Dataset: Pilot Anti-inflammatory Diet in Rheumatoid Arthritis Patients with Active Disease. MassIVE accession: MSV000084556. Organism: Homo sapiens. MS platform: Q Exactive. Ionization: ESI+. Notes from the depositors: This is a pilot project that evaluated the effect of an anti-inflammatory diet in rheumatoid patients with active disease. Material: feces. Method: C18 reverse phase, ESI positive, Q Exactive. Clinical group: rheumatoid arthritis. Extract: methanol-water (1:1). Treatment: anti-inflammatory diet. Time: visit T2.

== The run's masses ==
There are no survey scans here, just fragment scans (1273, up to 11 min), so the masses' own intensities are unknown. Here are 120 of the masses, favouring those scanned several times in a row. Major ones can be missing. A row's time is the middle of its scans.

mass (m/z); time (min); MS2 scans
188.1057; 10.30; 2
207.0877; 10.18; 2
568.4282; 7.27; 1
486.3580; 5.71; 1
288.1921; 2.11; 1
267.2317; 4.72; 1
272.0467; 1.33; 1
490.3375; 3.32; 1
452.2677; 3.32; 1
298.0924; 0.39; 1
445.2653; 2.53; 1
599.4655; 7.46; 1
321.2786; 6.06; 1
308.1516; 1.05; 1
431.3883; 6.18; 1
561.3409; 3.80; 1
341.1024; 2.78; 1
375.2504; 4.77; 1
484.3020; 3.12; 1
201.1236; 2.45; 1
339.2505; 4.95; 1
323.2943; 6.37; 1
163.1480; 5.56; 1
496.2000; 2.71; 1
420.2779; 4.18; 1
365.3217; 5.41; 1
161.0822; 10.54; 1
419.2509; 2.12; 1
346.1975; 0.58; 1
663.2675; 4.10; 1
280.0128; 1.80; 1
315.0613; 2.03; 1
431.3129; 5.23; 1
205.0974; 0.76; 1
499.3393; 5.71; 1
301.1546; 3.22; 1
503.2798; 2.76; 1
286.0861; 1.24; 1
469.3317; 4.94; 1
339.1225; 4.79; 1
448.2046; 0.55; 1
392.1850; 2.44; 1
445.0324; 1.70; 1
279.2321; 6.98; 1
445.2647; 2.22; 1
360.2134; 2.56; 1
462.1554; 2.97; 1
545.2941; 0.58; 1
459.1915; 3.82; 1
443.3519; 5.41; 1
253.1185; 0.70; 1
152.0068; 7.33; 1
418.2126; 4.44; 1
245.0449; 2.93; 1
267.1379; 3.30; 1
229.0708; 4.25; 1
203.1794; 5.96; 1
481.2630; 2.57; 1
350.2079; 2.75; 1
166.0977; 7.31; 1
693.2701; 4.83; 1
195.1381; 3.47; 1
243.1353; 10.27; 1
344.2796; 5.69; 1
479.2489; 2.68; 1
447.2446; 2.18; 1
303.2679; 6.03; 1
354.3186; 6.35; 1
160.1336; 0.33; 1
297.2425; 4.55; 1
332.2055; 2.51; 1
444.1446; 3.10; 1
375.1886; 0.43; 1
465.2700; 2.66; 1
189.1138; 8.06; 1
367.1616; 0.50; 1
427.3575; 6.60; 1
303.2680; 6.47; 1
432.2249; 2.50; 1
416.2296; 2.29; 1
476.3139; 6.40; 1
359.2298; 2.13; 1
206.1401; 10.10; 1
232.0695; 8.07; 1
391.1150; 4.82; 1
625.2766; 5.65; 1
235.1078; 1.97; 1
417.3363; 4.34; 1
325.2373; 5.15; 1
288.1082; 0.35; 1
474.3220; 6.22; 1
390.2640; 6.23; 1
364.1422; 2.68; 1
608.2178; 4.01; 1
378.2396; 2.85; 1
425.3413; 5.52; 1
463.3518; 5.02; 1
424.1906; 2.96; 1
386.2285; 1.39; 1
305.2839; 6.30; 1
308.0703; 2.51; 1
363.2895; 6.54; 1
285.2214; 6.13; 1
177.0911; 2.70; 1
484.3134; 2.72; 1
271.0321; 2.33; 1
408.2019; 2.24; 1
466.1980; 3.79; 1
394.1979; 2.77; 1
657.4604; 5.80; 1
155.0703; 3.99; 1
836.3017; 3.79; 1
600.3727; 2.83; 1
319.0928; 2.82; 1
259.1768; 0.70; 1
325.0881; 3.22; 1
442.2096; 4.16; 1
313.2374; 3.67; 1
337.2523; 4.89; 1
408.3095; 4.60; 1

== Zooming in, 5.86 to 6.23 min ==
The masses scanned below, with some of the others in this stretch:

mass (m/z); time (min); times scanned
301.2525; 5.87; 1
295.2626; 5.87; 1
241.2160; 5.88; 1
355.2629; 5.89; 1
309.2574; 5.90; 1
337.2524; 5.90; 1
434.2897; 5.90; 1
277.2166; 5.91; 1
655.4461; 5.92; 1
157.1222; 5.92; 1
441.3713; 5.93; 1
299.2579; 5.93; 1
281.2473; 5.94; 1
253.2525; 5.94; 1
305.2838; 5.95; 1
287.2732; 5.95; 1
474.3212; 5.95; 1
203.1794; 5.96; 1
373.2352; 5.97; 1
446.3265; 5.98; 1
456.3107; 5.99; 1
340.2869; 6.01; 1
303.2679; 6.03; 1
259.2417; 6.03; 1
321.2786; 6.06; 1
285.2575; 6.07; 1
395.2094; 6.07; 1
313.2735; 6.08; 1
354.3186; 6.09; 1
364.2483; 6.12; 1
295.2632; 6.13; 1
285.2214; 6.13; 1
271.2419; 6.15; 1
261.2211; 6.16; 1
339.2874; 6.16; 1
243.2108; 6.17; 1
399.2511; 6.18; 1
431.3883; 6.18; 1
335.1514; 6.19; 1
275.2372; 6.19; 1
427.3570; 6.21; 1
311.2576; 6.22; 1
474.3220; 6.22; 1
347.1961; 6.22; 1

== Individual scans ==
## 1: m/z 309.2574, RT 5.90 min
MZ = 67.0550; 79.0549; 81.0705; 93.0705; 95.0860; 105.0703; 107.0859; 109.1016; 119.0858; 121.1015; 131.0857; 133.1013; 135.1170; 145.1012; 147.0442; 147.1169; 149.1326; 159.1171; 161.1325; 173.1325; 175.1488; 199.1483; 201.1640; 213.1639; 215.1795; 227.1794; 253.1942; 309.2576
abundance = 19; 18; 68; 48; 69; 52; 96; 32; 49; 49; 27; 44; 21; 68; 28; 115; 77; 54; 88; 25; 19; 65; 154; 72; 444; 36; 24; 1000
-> Tentative composition C23H33+. Estimated probability 0.78.
Peaks:
67.0550 = C5H7+
81.0705 = C6H9+
93.0705 = C7H9+
95.0860 = C7H11+
105.0703 = C8H9+
107.0859 = C8H11+
109.1016 = C8H13+
119.0858 = C9H11+
121.1015 = C9H13+
131.0857 = C10H11+
133.1013 = C10H13+
135.1170 = C10H15+
145.1012 = C11H13+
147.1169 = C11H15+
149.1326 = C11H17+
159.1171 = C12H15+
161.1325 = C12H17+
173.1325 = C13H17+
175.1488 = C13H19+
199.1483 = C15H19+
201.1640 = C15H21+
213.1639 = C16H21+ (C7H12 lost)
215.1795 = C16H23+ (C7H10 lost)
227.1794 = C17H23+ (C6H10 lost)
309.2576 = precursor

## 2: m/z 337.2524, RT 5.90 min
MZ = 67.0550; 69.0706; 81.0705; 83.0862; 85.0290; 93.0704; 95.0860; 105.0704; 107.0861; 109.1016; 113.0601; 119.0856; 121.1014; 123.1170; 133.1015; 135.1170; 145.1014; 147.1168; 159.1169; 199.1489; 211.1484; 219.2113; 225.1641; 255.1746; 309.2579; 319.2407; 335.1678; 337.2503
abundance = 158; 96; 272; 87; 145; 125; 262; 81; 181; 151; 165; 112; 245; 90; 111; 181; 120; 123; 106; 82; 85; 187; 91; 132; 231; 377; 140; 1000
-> Neutral losses: CO to 309.2579. By mass alone: 159.1169 C12H15+, 147.1168 C11H15+, 145.1014 C11H13+, 135.1170 C10H15+, 133.1015 C10H13+, 123.1170 C9H15+, 121.1014 C9H13+, 119.0856 C9H11+, 113.0601 C6H9O2+, 109.1016 C8H13+, 107.0861 C8H11+, 105.0704 C8H9+, 95.0860 C7H11+, 93.0704 C7H9+, 85.0290 C4H5O2+, 83.0862 C6H11+, 81.0705 C6H9+, 69.0706 C5H9+, 67.0550 C5H7+.

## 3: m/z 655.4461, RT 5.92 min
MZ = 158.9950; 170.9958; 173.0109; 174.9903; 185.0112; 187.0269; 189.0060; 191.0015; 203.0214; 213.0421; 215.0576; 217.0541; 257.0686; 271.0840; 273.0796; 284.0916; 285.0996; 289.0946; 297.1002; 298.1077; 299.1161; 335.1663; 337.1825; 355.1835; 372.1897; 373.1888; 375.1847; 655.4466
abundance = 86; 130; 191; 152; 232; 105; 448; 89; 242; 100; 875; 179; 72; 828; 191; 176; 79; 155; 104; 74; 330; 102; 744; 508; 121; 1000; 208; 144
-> Formula candidates: C35H64N2O7P+ 0.12.

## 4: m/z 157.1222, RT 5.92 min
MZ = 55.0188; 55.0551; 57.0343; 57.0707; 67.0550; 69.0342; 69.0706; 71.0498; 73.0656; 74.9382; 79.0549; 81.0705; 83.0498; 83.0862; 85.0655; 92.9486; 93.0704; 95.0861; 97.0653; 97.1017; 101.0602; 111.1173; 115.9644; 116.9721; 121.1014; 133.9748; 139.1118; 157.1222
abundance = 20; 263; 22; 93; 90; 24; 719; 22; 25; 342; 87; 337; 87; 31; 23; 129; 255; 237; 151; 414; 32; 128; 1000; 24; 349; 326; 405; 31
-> C9H17O2+; most likely C9H16O2 as [M+H]+. No structure assigned. Estimated probability 0.90.
Peaks:
55.0551 = C4H7+
57.0707 = C4H9+
67.0550 = C5H7+ (C4H10O2 lost)
69.0706 = C5H9+ (C4H8O2 lost)
79.0549 = C6H7+
81.0705 = C6H9+ (C3H8O2 lost)
83.0498 = C5H7O+ (C4H10O lost)
93.0704 = C7H9+
95.0861 = C7H11+ (C2H6O2 lost)
97.0653 = C6H9O+ (C3H8O lost)
97.1017 = C7H13+ (C2H4O2 lost)
111.1173 = C8H15+ (CH2O2 lost)
121.1014 = C9H13+ (2 H2O lost)
139.1118 = C9H15O+ (H2O lost)
157.1222 = precursor
Structure candidates for C9H16O2 [M+H]+, most likely first:
Delta-nonalactone, CCCCC1CCCC(=O)O1, p=0.10
Allyl hexanoate, C=CCOC(=O)CCCCC, p=0.08
Hept-trans-2-en-1-yl acetate, CCCCC=CCOC(C)=O, p=0.06
8-ethyloxocan-2-one, CCC1CCCCCC(=O)O1, p=0.06
-Nonanolactone, CCCCCC1CCC(=O)O1, p=0.05
not listed, p=0.65

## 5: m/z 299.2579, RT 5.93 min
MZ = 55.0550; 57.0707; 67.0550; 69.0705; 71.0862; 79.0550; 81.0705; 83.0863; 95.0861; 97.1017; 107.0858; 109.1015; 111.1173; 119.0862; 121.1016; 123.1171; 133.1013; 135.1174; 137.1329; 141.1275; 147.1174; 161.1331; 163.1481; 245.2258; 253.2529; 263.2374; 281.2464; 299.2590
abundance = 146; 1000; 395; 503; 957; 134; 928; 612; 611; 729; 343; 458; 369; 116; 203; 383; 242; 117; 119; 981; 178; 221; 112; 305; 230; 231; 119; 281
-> C18H35O3+; most likely C18H34O3 as [M+H]+. No structure assigned. Estimated probability 0.83. Likely class: Fatty Acyls.
Peaks:
55.0550 = C4H7+
57.0707 = C4H9+
67.0550 = C5H7+
69.0705 = C5H9+
71.0862 = C5H11+
79.0550 = C6H7+
81.0705 = C6H9+
83.0863 = C6H11+
95.0861 = C7H11+
97.1017 = C7H13+
107.0858 = C8H11+
109.1015 = C8H13+
111.1173 = C8H15+
119.0862 = C9H11+
121.1016 = C9H13+
123.1171 = C9H15+
133.1013 = C10H13+
135.1174 = C10H15+
137.1329 = C10H17+
141.1275 = C9H17O+
147.1174 = C11H15+
161.1331 = C12H17+
163.1481 = C12H19+
253.2529 = C17H33O+ (CH2O2 lost)
263.2374 = C18H31O+ (2 H2O lost)
299.2590 = precursor

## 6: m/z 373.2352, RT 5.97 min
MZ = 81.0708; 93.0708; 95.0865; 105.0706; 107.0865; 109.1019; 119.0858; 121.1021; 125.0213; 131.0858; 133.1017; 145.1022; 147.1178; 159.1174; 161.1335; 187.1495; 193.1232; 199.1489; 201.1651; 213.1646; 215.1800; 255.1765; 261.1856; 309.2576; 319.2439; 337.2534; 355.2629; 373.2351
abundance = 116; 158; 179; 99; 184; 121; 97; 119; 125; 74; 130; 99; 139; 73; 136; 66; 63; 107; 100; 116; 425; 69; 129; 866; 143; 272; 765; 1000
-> Tentative composition C21H34NaO4+. This scan alone may not settle the call. Estimated probability 0.69.
Peaks:
81.0708 = C6H9+
93.0708 = C7H9+
95.0865 = C7H11+
105.0706 = C8H9+
107.0865 = C8H11+
109.1019 = C8H13+
119.0858 = C9H11+
121.1021 = C9H13+
125.0213 = C4H6NaO3+
131.0858 = C10H11+
133.1017 = C10H13+
145.1022 = C11H13+
147.1178 = C11H15+
159.1174 = C12H15+
161.1335 = C12H17+
187.1495 = C14H19+
193.1232 = C12H17O2+
199.1489 = C15H19+
201.1651 = C15H21+
213.1646 = C16H21+
215.1800 = C16H23+
261.1856 = C17H25O2+
373.2351 = precursor
Structure candidates for C21H34O4 [M+Na]+, most likely first:
Tetrahydrocorticosterone, CC12CC(O)C3C(CCC4CC(O)CCC43C)C1CCC2C(=O)CO, p=0.20
not listed, p=0.80

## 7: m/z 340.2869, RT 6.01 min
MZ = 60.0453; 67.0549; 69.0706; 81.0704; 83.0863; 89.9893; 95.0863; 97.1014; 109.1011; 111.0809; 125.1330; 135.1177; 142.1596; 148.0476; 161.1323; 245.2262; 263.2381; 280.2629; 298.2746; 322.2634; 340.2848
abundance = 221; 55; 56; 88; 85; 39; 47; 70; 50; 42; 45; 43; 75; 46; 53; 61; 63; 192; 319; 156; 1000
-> By mass alone: 142.1596 C9H20N+, 135.1177 C10H15+, 125.1330 C9H17+, 111.0809 C7H11O+, 109.1011 C8H13+, 97.1014 C7H13+, 95.0863 C7H11+, 83.0863 C6H11+, 81.0704 C6H9+, 69.0706 C5H9+, 67.0549 C5H7+.

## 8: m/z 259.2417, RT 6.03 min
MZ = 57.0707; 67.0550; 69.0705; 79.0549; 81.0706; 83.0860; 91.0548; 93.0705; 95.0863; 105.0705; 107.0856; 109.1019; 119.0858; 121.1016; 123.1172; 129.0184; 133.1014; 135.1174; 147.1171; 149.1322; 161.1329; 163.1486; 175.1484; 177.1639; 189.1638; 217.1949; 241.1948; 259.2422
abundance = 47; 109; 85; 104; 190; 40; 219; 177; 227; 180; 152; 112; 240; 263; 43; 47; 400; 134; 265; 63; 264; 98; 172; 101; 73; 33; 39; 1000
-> Composition C19H31+; not identified further. Estimated probability 0.95.
Peaks:
57.0707 = C4H9+
67.0550 = C5H7+
69.0705 = C5H9+
79.0549 = C6H7+
81.0706 = C6H9+
83.0860 = C6H11+
91.0548 = C7H7+
93.0705 = C7H9+
95.0863 = C7H11+
105.0705 = C8H9+
107.0856 = C8H11+
109.1019 = C8H13+
119.0858 = C9H11+
121.1016 = C9H13+
123.1172 = C9H15+
133.1014 = C10H13+
135.1174 = C10H15+
147.1171 = C11H15+
149.1322 = C11H17+
161.1329 = C12H17+ (C7H14 lost)
163.1486 = C12H19+ (C7H12 lost)
175.1484 = C13H19+ (C6H12 lost)
177.1639 = C13H21+ (C6H10 lost)
189.1638 = C14H21+ (C5H10 lost)
217.1949 = C16H25+ (C3H6 lost)
259.2422 = precursor

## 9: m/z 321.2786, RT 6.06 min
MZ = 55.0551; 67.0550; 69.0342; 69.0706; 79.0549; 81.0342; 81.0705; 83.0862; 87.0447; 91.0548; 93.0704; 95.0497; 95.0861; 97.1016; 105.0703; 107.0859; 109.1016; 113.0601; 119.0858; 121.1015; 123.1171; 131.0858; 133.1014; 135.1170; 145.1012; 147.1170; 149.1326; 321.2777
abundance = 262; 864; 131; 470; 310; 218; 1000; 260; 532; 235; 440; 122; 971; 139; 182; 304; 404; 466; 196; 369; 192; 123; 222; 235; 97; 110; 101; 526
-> Composition C21H37O2+; not identified further. Estimated probability 1.00.
Peaks:
55.0551 = C4H7+
67.0550 = C5H7+
69.0342 = C4H5O+
69.0706 = C5H9+
79.0549 = C6H7+
81.0342 = C5H5O+
81.0705 = C6H9+
83.0862 = C6H11+
87.0447 = C4H7O2+
91.0548 = C7H7+
93.0704 = C7H9+
95.0497 = C6H7O+
95.0861 = C7H11+
97.1016 = C7H13+
105.0703 = C8H9+
107.0859 = C8H11+
109.1016 = C8H13+
113.0601 = C6H9O2+
119.0858 = C9H11+
121.1015 = C9H13+
123.1171 = C9H15+
131.0858 = C10H11+
133.1014 = C10H13+
135.1170 = C10H15+
145.1012 = C11H13+
147.1170 = C11H15+
149.1326 = C11H17+
321.2777 = precursor

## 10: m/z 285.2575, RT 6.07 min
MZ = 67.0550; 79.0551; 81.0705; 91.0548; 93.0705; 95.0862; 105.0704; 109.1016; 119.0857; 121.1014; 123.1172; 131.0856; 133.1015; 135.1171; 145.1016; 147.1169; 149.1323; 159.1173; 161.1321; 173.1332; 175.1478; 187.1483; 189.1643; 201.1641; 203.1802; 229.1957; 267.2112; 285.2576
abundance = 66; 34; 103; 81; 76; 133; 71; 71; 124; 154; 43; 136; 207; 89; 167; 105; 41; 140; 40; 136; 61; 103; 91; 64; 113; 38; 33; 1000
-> Composition C21H33+; not identified further. Estimated probability 1.00.
Peaks:
67.0550 = C5H7+
79.0551 = C6H7+
81.0705 = C6H9+
91.0548 = C7H7+
93.0705 = C7H9+
95.0862 = C7H11+
105.0704 = C8H9+
109.1016 = C8H13+
119.0857 = C9H11+
121.1014 = C9H13+
123.1172 = C9H15+
131.0856 = C10H11+
133.1015 = C10H13+
135.1171 = C10H15+
145.1016 = C11H13+
147.1169 = C11H15+
149.1323 = C11H17+
159.1173 = C12H15+
161.1321 = C12H17+
173.1332 = C13H17+
175.1478 = C13H19+
187.1483 = C14H19+ (C7H14 lost)
189.1643 = C14H21+ (C7H12 lost)
201.1641 = C15H21+ (C6H12 lost)
203.1802 = C15H23+ (C6H10 lost)
229.1957 = C17H25+ (C4H8 lost)
285.2576 = precursor

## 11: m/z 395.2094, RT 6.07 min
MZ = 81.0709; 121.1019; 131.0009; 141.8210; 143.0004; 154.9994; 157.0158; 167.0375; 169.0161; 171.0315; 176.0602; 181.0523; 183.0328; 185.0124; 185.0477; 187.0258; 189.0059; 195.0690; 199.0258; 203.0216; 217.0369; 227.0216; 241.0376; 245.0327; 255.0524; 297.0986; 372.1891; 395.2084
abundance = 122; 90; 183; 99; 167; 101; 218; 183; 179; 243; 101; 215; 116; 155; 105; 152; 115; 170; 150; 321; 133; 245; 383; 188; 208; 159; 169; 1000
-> Reads as metal adduct ion. Estimated probability 0.73.

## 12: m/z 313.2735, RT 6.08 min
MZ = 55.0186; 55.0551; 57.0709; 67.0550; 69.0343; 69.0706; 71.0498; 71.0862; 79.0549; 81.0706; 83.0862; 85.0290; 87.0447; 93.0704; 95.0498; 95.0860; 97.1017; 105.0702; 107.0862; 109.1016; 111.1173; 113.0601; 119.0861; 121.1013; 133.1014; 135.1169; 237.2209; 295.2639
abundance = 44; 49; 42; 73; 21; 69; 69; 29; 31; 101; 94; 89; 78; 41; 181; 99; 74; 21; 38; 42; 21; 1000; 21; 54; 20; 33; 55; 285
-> Composition C19H37O3+; not identified further. Estimated probability 0.99.
Peaks:
55.0186 = C3H3O+
55.0551 = C4H7+
57.0709 = C4H9+
67.0550 = C5H7+
69.0706 = C5H9+
71.0498 = C4H7O+
81.0706 = C6H9+
83.0862 = C6H11+
85.0290 = C4H5O2+
87.0447 = C4H7O2+
93.0704 = C7H9+
95.0498 = C6H7O+
95.0860 = C7H11+
97.1017 = C7H13+
109.1016 = C8H13+
113.0601 = C6H9O2+
121.1013 = C9H13+
237.2209 = C16H29O+ (C3H8O2 lost)
295.2639 = C19H35O2+ (H2O lost)

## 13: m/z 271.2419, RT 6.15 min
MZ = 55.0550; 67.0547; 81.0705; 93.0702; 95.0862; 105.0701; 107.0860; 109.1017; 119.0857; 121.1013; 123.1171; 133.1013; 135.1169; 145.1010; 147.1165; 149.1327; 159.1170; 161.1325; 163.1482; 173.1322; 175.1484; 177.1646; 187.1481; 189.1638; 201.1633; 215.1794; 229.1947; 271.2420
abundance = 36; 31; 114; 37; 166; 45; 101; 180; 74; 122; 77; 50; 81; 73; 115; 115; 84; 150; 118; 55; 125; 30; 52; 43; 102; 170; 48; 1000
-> Composition C20H31+; not identified further. Estimated probability 1.00.
Peaks:
55.0550 = C4H7+
67.0547 = C5H7+
81.0705 = C6H9+
93.0702 = C7H9+
95.0862 = C7H11+
105.0701 = C8H9+
107.0860 = C8H11+
109.1017 = C8H13+
119.0857 = C9H11+
121.1013 = C9H13+
123.1171 = C9H15+
133.1013 = C10H13+
135.1169 = C10H15+
145.1010 = C11H13+
147.1165 = C11H15+
149.1327 = C11H17+
159.1170 = C12H15+
161.1325 = C12H17+
163.1482 = C12H19+
173.1322 = C13H17+ (C7H14 lost)
175.1484 = C13H19+ (C7H12 lost)
177.1646 = C13H21+ (C7H10 lost)
187.1481 = C14H19+ (C6H12 lost)
189.1638 = C14H21+ (C6H10 lost)
201.1633 = C15H21+ (C5H10 lost)
215.1794 = C16H23+ (C4H8 lost)
229.1947 = C17H25+ (C3H6 lost)
271.2420 = precursor

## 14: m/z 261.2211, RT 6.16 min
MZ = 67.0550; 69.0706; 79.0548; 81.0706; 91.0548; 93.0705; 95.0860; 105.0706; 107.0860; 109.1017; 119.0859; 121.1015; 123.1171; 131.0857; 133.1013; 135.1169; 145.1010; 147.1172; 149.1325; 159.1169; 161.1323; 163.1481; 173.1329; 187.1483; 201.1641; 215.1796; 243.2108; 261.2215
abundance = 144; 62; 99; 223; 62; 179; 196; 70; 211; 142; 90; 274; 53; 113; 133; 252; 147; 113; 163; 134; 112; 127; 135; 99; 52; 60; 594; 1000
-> Tentatively the lipid FA 18:3 (C18H30O2, [M+H-H2O]+). Estimated probability 0.54.
Peaks:
67.0550 = C5H7+
69.0706 = C5H9+
79.0548 = C6H7+
81.0706 = C6H9+
91.0548 = C7H7+
93.0705 = C7H9+
95.0860 = C7H11+
105.0706 = C8H9+
107.0860 = C8H11+
109.1017 = C8H13+
119.0859 = C9H11+
121.1015 = C9H13+
123.1171 = C9H15+
131.0857 = C10H11+
133.1013 = C10H13+
135.1169 = C10H15+
145.1010 = C11H13+
147.1172 = C11H15+
149.1325 = C11H17+
159.1169 = C12H15+
161.1323 = C12H17+
163.1481 = C12H19+ (C6H10O lost)
173.1329 = C13H17+ (C5H12O lost)
187.1483 = C14H19+ (C4H10O lost)
201.1641 = C15H21+ (C3H8O lost)
215.1796 = C16H23+ (C2H6O lost)
243.2108 = C18H27+ (H2O lost)
261.2215 = precursor

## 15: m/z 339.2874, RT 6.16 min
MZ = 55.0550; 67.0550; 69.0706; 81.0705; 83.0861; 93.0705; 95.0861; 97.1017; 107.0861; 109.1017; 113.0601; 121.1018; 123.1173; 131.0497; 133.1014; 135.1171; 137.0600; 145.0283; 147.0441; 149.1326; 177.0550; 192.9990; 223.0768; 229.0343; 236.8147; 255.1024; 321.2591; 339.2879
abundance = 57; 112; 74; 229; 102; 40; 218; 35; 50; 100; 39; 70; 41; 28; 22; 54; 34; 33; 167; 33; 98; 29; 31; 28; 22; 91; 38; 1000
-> By mass alone: 135.1171 C10H15+, 133.1014 C10H13+, 123.1173 C9H15+, 121.1018 C9H13+, 113.0601 C6H9O2+, 109.1017 C8H13+, 107.0861 C8H11+, 97.1017 C7H13+, 95.0861 C7H11+, 93.0705 C7H9+, 83.0861 C6H11+, 81.0705 C6H9+, 69.0706 C5H9+, 67.0550 C5H7+.

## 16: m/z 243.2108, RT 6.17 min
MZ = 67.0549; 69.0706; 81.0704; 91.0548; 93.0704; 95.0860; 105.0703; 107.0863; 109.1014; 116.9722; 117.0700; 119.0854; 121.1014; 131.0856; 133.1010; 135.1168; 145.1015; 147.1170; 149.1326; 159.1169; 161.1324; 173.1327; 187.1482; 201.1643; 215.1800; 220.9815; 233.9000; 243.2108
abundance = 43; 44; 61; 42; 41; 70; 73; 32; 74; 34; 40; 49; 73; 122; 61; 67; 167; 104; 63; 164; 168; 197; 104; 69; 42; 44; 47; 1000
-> Appears at about the same time as scan 14, and together they fit one molecule, C18H30O2, as [M+H-H2O]+ there and [M+H-2H2O]+ here. That would make the ion C18H27+.
Peaks:
67.0549 = C5H7+
69.0706 = C5H9+
81.0704 = C6H9+
91.0548 = C7H7+
93.0704 = C7H9+
95.0860 = C7H11+
105.0703 = C8H9+
107.0863 = C8H11+
109.1014 = C8H13+
117.0700 = C9H9+
119.0854 = C9H11+
121.1014 = C9H13+
131.0856 = C10H11+
133.1010 = C10H13+
135.1168 = C10H15+
145.1015 = C11H13+ (C7H14 lost)
147.1170 = C11H15+ (C7H12 lost)
149.1326 = C11H17+ (C7H10 lost)
159.1169 = C12H15+ (C6H12 lost)
161.1324 = C12H17+ (C6H10 lost)
173.1327 = C13H17+ (C5H10 lost)
187.1482 = C14H19+ (C4H8 lost)
201.1643 = C15H21+ (C3H6 lost)
215.1800 = C16H23+ (C2H4 lost)
243.2108 = precursor

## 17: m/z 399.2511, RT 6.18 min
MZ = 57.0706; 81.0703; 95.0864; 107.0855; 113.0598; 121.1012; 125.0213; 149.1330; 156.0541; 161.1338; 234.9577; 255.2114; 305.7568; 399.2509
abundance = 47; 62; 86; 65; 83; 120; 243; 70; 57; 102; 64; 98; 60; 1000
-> Tentative composition C23H36NaO4+. Another ion of the same compound would help confirm this. Estimated probability 0.55.
Peaks:
57.0706 = C4H9+
81.0703 = C6H9+
95.0864 = C7H11+
107.0855 = C8H11+
113.0598 = C6H9O2+
121.1012 = C9H13+
125.0213 = C4H6NaO3+
149.1330 = C11H17+
156.0541 = C9H9NaO+•
161.1338 = C12H17+
255.2114 = C19H27+
399.2509 = precursor

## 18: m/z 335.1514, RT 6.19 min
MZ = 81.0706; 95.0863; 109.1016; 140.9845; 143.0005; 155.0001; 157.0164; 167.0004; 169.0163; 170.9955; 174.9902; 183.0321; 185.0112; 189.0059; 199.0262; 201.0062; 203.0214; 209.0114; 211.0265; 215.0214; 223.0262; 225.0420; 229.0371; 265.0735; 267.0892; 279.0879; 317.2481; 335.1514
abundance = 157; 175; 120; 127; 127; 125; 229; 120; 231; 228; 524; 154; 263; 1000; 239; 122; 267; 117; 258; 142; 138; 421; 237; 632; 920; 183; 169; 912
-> Reads as metal adduct ion. Estimated probability 0.57.

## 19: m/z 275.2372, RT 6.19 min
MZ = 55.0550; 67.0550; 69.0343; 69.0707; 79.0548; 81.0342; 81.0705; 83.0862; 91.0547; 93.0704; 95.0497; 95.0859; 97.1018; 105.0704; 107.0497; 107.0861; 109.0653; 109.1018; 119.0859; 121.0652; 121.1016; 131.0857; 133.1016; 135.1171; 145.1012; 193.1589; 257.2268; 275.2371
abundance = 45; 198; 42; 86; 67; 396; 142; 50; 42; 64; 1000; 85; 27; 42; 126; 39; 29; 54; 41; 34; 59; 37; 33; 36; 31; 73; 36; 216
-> Composition C19H31O+; not identified further. Estimated probability 0.99.
Peaks:
55.0550 = C4H7+
67.0550 = C5H7+
69.0343 = C4H5O+
69.0707 = C5H9+
79.0548 = C6H7+
81.0342 = C5H5O+
81.0705 = C6H9+
83.0862 = C6H11+
91.0547 = C7H7+
93.0704 = C7H9+
95.0497 = C6H7O+
95.0859 = C7H11+
105.0704 = C8H9+
107.0497 = C7H7O+
109.1018 = C8H13+
119.0859 = C9H11+
121.1016 = C9H13+
193.1589 = C13H21O+ (C6H10 lost)
275.2371 = precursor

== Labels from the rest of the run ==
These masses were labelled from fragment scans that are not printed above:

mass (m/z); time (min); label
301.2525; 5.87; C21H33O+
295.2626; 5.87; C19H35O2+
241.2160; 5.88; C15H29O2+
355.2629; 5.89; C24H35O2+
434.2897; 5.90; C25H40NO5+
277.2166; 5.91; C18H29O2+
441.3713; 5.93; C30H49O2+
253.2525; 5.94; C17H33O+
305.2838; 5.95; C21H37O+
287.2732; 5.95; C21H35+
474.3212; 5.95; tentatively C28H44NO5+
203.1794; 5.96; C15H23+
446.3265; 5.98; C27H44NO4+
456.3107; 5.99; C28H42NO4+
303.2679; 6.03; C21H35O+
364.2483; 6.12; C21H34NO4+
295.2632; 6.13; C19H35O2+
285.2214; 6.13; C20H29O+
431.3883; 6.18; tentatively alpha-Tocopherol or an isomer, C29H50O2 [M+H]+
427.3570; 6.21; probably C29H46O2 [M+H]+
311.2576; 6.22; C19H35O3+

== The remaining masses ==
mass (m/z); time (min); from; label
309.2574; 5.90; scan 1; tentatively C23H33+
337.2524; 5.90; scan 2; unknown
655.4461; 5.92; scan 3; unknown
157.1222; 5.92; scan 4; probably C9H16O2 [M+H]+
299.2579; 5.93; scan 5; probably C18H34O3 [M+H]+
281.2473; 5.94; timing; probably [M+H-H2O]+ of the molecule that gives 299.2579 (C18H34O3)
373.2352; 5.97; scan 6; tentatively C21H34NaO4+
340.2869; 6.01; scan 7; unknown
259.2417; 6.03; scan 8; C19H31+
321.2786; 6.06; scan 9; C21H37O2+
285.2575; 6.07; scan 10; C21H33+
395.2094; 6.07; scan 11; probably a metal adduct ion
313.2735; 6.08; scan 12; C19H37O3+
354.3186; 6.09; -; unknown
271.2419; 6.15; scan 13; C20H31+
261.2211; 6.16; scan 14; tentatively FA 18:3, C18H30O2 [M+H-H2O]+
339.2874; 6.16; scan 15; unknown
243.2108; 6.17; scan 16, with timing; probably [M+H-2H2O]+ of the molecule that gives 261.2211 (tentatively FA 18:3)
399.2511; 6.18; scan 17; tentatively C23H36NaO4+
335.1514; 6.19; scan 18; probably a metal adduct ion
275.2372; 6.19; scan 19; C19H31O+
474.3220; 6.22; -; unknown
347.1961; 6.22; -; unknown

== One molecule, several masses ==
- At 5.93 min, 2 masses probably come from one molecule, C18H34O3: 299.2579 [M+H]+ and 281.2473 [M+H-H2O]+.
- At 6.16 min, 2 masses probably come from one molecule, tentatively FA 18:3 (C18H30O2): 261.2211 [M+H-H2O]+ and 243.2108 [M+H-2H2O]+.